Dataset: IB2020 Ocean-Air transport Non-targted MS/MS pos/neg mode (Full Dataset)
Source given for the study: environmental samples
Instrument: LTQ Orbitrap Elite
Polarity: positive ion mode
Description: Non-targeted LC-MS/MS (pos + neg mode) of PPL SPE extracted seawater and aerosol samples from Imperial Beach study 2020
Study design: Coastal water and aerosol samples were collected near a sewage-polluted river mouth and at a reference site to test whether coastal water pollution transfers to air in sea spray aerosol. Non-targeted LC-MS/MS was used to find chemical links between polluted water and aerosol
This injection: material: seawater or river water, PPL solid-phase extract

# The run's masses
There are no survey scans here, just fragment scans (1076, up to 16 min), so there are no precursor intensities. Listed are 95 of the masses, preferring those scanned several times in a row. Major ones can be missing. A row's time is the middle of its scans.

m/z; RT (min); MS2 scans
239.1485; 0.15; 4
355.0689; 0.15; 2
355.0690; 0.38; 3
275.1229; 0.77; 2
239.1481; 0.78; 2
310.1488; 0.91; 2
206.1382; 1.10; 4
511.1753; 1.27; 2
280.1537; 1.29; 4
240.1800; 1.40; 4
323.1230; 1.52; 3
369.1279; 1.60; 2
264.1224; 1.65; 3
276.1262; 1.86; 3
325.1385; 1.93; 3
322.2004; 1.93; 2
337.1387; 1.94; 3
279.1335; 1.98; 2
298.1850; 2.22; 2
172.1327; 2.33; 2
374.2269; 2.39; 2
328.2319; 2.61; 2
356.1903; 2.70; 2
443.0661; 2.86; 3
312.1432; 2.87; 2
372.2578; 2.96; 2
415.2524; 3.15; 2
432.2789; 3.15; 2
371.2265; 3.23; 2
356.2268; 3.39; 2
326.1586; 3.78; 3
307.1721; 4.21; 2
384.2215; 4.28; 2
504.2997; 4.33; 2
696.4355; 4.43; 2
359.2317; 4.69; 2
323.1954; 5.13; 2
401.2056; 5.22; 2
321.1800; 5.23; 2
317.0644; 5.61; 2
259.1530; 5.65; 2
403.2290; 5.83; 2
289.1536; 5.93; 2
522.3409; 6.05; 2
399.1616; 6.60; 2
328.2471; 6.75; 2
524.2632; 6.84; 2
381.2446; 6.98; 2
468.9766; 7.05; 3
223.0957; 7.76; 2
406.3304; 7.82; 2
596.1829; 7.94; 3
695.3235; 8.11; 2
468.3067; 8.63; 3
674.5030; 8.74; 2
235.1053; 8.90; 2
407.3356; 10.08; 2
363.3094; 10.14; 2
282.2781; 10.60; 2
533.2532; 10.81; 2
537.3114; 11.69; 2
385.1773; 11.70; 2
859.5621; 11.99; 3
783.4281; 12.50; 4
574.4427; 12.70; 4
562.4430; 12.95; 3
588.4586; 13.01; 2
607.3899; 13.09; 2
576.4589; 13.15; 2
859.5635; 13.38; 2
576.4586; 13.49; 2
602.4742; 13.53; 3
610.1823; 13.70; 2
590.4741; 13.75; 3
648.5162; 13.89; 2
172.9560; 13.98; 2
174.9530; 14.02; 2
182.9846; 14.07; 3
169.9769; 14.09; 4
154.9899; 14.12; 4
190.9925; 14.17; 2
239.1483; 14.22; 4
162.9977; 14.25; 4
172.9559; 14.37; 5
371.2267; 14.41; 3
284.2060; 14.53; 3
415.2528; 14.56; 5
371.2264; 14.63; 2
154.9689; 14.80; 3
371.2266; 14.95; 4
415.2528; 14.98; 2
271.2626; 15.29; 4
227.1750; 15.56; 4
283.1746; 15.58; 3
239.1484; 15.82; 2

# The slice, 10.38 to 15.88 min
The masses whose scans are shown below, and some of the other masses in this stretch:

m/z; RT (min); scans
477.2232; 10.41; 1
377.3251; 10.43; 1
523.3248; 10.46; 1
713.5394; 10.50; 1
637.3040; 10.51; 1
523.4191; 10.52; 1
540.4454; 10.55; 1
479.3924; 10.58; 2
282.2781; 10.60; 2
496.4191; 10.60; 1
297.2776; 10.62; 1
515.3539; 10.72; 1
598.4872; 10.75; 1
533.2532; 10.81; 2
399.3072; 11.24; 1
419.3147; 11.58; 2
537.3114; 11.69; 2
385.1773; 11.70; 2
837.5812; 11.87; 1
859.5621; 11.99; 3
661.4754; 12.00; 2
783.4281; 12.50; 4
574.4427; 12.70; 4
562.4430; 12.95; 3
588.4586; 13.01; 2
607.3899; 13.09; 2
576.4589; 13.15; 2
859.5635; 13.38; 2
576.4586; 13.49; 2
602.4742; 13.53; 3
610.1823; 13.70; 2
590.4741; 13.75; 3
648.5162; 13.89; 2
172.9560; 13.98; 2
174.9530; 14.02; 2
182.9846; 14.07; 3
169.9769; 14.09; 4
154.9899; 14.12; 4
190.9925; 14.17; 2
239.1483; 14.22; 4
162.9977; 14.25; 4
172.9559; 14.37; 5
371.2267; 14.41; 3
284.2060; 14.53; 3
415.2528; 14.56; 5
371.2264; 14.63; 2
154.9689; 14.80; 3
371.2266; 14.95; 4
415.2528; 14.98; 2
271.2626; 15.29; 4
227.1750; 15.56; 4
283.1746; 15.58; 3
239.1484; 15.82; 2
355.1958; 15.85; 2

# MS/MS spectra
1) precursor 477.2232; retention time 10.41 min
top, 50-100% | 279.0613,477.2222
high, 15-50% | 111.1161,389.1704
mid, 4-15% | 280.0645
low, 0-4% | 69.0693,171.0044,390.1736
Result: Tentatively CC(C)C(=O)OCC(C)(C)C(OC(=O)c1ccccc1C(=O)OCc1ccccc1)C(C)C or a related isomer (C27H34O6, [M+Na]+). Class: Benzene and substituted derivatives.
Peak assignments: 477.2222 precursor; 389.1704 C23H26NaO4+ (loss of C4H8O2); 279.0613 C15H12NaO4+ (loss of C12H22O2); 111.1161 C8H15+; 69.0693 C5H9+

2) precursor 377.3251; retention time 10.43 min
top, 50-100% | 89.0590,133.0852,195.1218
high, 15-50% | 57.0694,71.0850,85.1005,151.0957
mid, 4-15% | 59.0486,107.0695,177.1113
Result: Tentatively 2-[2-[2-(2-tridecoxyethoxy)ethoxy]ethoxy]ethanol, CCCCCCCCCCCCCOCCOCCOCCOCCO or a related isomer (C21H44O5, [M+H]+). Class: Organooxygen compounds.
Peak assignments: 195.1218 C8H19O5+ (loss of C13H26); 151.0957 C6H15O4+; 107.0695 C4H11O3+; 85.1005 C6H13+; 71.0850 C5H11+; 59.0486 C3H7O+; 57.0694 C4H9+

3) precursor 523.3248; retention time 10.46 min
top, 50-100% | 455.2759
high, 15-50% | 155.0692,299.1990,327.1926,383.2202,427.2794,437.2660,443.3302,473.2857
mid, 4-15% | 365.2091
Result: Ion C29H47O8+, likely [M+H]+ of C29H46O8; structure open.
Peak assignments: 473.2857 C28H41O6+; 455.2759 C28H39O5+; 437.2660 C28H37O4+; 299.1990 C20H27O2+; 155.0692 C8H11O3+

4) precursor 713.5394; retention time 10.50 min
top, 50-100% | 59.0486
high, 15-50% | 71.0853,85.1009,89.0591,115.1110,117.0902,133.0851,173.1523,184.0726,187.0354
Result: Tentative composition C37H77O12+.
Peak assignments: 173.1523 C10H21O2+; 133.0851 C6H13O3+; 117.0902 C6H13O2+; 115.1110 C7H15O+; 89.0591 C4H9O2+; 85.1009 C6H13+; 71.0853 C5H11+; 59.0486 C3H7O+
Possible structures for C37H76O12 [M+H]+ (probability): CCCCOCC(C)OCC(C)OCC(C)OCC(C)OCC(C)OCC(C)OCC(C)OCC(C)OCC(C)OCC(C)OCC(C)O, p=0.19; CCCCOC(C)COC(C)COC(C)COC(C)COC(C)COC(C)COC(C)COC(C)COC(C)COC(C)COC(C)CO, p=0.10; none of these, p=0.71

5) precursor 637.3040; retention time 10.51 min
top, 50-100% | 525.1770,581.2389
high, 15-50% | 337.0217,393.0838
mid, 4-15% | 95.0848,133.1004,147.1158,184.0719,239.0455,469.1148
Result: Tentatively CC(C)(C)c1ccc(OP2(=O)OCC3(CO2)COP(=O)(Oc2ccc(C(C)(C)C)cc2C(C)(C)C)OC3)c(C(C)(C)C)c1 (C33H50O8P2, [M+H]+). A better scan would help confirm this.
Peak assignments: 581.2389 C29H43O8P2+ (loss of C4H8); 525.1770 C25H35O8P2+ (loss of C8H16); 469.1148 C21H27O8P2+ (loss of C12H24); 393.0838 C15H23O8P2+; 337.0217 C11H15O8P2+; 239.0455 C11H12O4P+; 147.1158 C11H15+; 133.1004 C10H13+; 95.0848 C7H11+
Possible structures for C33H50O8P2 [M+H]+ (probability): CC(C)(C)c1ccc(OP2(=O)OCC3(CO2)COP(=O)(Oc2ccc(C(C)(C)C)cc2C(C)(C)C)OC3)c(C(C)(C)C)c1, p=0.60; none of these, p=0.40

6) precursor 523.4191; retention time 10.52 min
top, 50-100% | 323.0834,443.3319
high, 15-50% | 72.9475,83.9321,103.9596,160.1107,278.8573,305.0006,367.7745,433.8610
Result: Tentative composition C28H59O8+. A better scan would help confirm this.

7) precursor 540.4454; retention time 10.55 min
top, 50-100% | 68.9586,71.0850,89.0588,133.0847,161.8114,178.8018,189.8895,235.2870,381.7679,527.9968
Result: Tentative composition C28H62NO8+.

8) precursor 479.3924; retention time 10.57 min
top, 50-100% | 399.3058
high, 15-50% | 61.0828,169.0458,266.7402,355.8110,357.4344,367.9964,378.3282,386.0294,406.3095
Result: Composition C26H55O7+; not identified further. A better scan would help confirm this.

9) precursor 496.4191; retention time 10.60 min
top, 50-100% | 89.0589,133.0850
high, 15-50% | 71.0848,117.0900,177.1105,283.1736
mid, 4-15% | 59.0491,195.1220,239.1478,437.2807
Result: Tentatively 3,6,9,12,15,18-Hexaoxadotriacontan-1-ol, CCCCCCCCCCCCCCOCCOCCOCCOCCOCCOCCO or a related isomer (C26H54O7, [M+NH4]+). Class: Organooxygen compounds.
Peak assignments: 283.1736 C12H27O7+; 239.1478 C10H23O6+; 195.1220 C8H19O5+; 117.0900 C6H13O2+; 71.0848 C5H11+; 59.0491 C3H7O+
Possible structures for C26H54O7 [M+NH4]+ (probability): 3,6,9,12,15,18-Hexaoxadotriacontan-1-ol, CCCCCCCCCCCCCCOCCOCCOCCOCCOCCOCCO, p=0.34; CCCCCCCCCCCCCOCC(C)OCCOCCOCCOCCOCCO (in silico), p=0.03; CCCCCCCCCCCCC(C)OCCOCCOCCOCCOCCOCCO (in silico), p=0.03; none of these, p=0.60

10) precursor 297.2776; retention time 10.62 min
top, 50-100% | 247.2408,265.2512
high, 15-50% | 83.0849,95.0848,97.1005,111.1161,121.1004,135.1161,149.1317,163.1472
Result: Ion C19H37O2+, likely [M+H]+ of C19H36O2; structure open. Class: Fatty Acyls.
Peak assignments: 265.2512 C18H33O+ (loss of CH4O); 247.2408 C18H31+; 163.1472 C12H19+; 149.1317 C11H17+; 135.1161 C10H15+; 121.1004 C9H13+; 111.1161 C8H15+ (loss of C11H22O2); 97.1005 C7H13+; 95.0848 C7H11+; 83.0849 C6H11+

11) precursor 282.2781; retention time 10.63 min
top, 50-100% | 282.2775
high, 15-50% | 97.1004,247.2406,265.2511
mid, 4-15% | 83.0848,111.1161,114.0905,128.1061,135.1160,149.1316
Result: A weak lead: FA 18:1 amide, C18H35NO, [M+H]+.
Peak assignments: 282.2775 precursor; 265.2511 C18H33O+ (loss of NH3); 247.2406 C18H31+ (loss of H2O + NH3); 149.1316 C11H17+; 135.1160 C10H15+; 128.1061 C7H14NO+ (loss of C11H22); 114.0905 C6H12NO+ (loss of C12H24); 111.1161 C8H15+ (loss of C10H21NO); 97.1004 C7H13+ (loss of C11H23NO); 83.0848 C6H11+ (loss of C12H25NO)

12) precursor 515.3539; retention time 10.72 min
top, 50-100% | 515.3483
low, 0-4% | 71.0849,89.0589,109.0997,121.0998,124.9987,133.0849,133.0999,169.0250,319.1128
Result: Formula candidates: C26H52NaO8+ 0.21. Low-mass fragments fit 133.0999 C10H13+, 133.0849 C6H13O3+, 89.0589 C4H9O2+, 71.0849 C5H11+. Often a marker: 133.0849 (polyethylene glycol unit), 89.0589 (polyethylene glycol unit); isomers are possible.

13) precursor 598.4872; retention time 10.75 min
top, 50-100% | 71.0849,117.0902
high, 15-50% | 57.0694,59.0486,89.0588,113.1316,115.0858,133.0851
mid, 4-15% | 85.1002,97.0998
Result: Ion C31H68NO9+, likely [M+NH4]+ of C31H64O9; structure open. Class: Organooxygen compounds.
Peak assignments: 117.0902 C6H13O2+; 113.1316 C8H17+; 97.0998 C7H13+; 85.1002 C6H13+; 71.0849 C5H11+; 59.0486 C3H7O+; 57.0694 C4H9+
Possible structures for C31H64O9 [M+NH4]+ (probability): CCCCCCCCCCCCOCC(C)OCC(C)OCC(C)OCCOCCOCCOCCOCCO, p=0.06; CCCCCCCCCCCOCC(C)OCC(C)OCC(C)OCC(C)OCCOCCOCCOCCO (in silico), p=0.04; CCCCCCCCCCOCC(C)OCC(C)OCC(C)OCC(C)OCC(C)OCCOCCOCCO (in silico), p=0.04; none of these, p=0.86

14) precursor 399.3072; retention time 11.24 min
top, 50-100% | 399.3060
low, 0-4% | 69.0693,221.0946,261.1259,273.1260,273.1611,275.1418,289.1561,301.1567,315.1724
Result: Composition C21H44NaO5+; not identified further. This ion alone may not settle the call.

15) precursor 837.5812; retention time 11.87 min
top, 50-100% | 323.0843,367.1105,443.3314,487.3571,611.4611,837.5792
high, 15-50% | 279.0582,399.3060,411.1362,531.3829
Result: Tentative composition C42H87NaO12P+.
Peak assignments: 837.5792 precursor; 611.4611 C32H68O8P+; 531.3829 C27H56NaO8+; 487.3571 C25H52NaO7+; 443.3314 C23H48NaO6+; 399.3060 C21H44NaO5+; 279.0582 C8H17NaO7P+
Possible structures for C42H87O12P [M+Na]+ (probability): CCCCCCCCCCCCCOCCOCCOCCOCCOP(=O)(O)OCCOCCOCCOCCOCCCCCCCCCCCCC (in silico), p=0.10; CCCCCCCCCCCCCOCCOCCOCCOCCOCCOP(=O)(O)OCCOCCOCCOCCCCCCCCCCCCC (in silico), p=0.03; none of these, p=0.87

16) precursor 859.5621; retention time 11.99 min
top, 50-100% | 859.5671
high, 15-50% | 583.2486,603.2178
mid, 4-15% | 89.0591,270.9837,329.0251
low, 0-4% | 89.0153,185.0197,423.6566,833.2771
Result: Low-mass fragments fit 89.0591 C4H9O2+.

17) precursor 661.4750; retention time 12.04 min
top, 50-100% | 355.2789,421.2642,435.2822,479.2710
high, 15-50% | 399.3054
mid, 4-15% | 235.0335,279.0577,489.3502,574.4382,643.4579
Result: Ion C36H66N2NaO7+, likely [M+Na]+ of C36H66N2O7; structure open. Class: Carboxylic acids and derivatives. A better scan would help confirm this.
Peak assignments: 489.3502 C25H49N2O7+ (loss of C11H17Na); 479.2710 C23H40N2NaO7+ (loss of C13H26); 435.2822 C24H39N2O5+; 421.2642 C21H38N2NaO5+; 399.3054 C21H44NaO5+; 355.2789 C19H40NaO4+; 279.0577 C10H12N2NaO6+
Possible structures for C36H66N2O7 [M+Na]+ (probability): CC(C)CCCCCCCC=CCCC(=O)OC(CCCCCCCCCCC(C)C)CC(=O)NCC(=O)NC(CO)C(=O)O, p=0.43; CCCCCC=CCCCCCCCC(=O)OC(CCCCCCCC)CCCCCCC(=O)NCC(=O)NC(CO)C(=O)O, p=0.11; none of these, p=0.46

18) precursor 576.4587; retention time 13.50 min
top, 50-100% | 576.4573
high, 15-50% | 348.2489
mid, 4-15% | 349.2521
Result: Ion C33H63NNaO5+, likely [M+Na]+ of C33H63NO5; structure open. Class: Carboxylic acids and derivatives.
Peak assignments: 576.4573 precursor; 348.2489 C19H35NNaO3+
Possible structures for C33H63NO5 [M+Na]+ (probability): CC(C)CCCCCCCCCCCC(CC(=O)NCC(=O)O)OC(=O)CCCCCCCCCCC(C)C, p=0.19; 2-(9-tetradecanoyloxyheptadecanoylamino)acetic acid, CCCCCCCCCCCCCC(=O)OC(CCCCCCCC)CCCCCCCC(=O)NCC(=O)O, p=0.09; CCCCCCCCCCCCCC(=O)OC(CCCCCCCCCCCC(C)C)CC(=O)NCC(=O)O, p=0.04; none of these, p=0.68

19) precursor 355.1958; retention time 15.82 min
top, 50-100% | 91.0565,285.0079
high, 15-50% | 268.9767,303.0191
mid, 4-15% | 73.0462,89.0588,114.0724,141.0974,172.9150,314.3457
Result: Low-mass fragments fit 89.0588 C4H9O2+.

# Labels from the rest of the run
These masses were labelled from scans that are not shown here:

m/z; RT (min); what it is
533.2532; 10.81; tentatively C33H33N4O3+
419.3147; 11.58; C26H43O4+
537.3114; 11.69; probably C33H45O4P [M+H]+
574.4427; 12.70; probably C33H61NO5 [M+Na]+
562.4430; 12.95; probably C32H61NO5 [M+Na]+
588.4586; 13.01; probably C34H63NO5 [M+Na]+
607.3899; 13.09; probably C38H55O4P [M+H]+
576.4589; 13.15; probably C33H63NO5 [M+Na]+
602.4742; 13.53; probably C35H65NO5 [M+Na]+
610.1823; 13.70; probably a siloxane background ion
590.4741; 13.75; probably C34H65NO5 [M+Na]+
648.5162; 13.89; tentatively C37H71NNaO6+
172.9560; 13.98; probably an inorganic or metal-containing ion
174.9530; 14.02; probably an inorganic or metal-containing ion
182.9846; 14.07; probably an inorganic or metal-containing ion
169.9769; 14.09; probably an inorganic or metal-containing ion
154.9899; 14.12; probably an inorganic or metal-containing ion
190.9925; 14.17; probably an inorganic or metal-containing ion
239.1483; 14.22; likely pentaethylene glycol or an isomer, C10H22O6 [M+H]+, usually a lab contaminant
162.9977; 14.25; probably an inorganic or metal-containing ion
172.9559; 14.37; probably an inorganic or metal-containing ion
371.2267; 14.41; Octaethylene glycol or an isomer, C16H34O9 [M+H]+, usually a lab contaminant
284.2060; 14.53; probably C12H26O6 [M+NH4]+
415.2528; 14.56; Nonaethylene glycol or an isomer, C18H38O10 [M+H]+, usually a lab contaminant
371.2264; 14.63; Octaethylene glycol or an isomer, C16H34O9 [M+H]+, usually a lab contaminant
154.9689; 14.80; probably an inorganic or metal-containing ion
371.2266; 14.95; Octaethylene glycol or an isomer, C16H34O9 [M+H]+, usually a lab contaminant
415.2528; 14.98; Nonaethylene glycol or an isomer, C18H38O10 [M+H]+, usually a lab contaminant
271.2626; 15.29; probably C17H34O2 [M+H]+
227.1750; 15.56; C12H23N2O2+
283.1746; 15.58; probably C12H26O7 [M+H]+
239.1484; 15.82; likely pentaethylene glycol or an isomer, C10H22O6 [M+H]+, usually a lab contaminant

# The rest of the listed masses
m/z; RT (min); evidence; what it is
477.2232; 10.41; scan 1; tentatively CC(C)C(=O)OCC(C)(C)C(OC(=O)c1ccccc1C(=O)OCc1ccccc1)C(C)C or an isomer, C27H34O6 [M+Na]+, usually a lab contaminant
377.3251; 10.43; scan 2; tentatively 2-[2-[2-(2-tridecoxyethoxy)ethoxy]ethoxy]ethanol or an isomer, C21H44O5 [M+H]+, usually a lab contaminant
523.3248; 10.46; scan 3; probably C29H46O8 [M+H]+
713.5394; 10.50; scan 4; tentatively C37H77O12+
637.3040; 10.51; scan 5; tentatively CC(C)(C)c1ccc(OP2(=O)OCC3(CO2)COP(=O)(Oc2ccc(C(C)(C)C)cc2C(C)(C)C)OC3)c(C(C)(C)C)c1, C33H50O8P2 [M+H]+, usually a lab contaminant
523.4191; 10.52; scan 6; tentatively C28H59O8+
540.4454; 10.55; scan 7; tentatively C28H62NO8+
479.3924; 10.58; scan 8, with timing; probably [M+H]+ of the molecule that gives 496.4191 (tentatively 3,6,9,12,15,18-Hexaoxadotriacontan-1-ol or an isomer), usually a lab contaminant
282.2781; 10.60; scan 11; tentatively FA 18:1 amide, C18H35NO [M+H]+, usually a lab contaminant
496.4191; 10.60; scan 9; tentatively 3,6,9,12,15,18-Hexaoxadotriacontan-1-ol or an isomer, C26H54O7 [M+NH4]+, usually a lab contaminant
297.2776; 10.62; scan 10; probably C19H36O2 [M+H]+
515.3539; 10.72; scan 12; unknown
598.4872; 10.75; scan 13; probably C31H64O9 [M+NH4]+
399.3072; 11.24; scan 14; probably C21H44NaO5+
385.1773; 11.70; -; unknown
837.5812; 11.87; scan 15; tentatively C42H87NaO12P+
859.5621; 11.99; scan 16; unknown
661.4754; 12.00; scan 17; probably C36H66N2O7 [M+Na]+
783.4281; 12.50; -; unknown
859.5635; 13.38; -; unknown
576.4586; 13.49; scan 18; probably C33H63NO5 [M+Na]+
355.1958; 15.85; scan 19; unknown

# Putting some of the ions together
- At 10.60 min, 2 masses probably come from one molecule, tentatively 3,6,9,12,15,18-Hexaoxadotriacontan-1-ol or an isomer (C26H54O7), usually a lab contaminant: 496.4191 [M+NH4]+ and 479.3924 [M+H]+.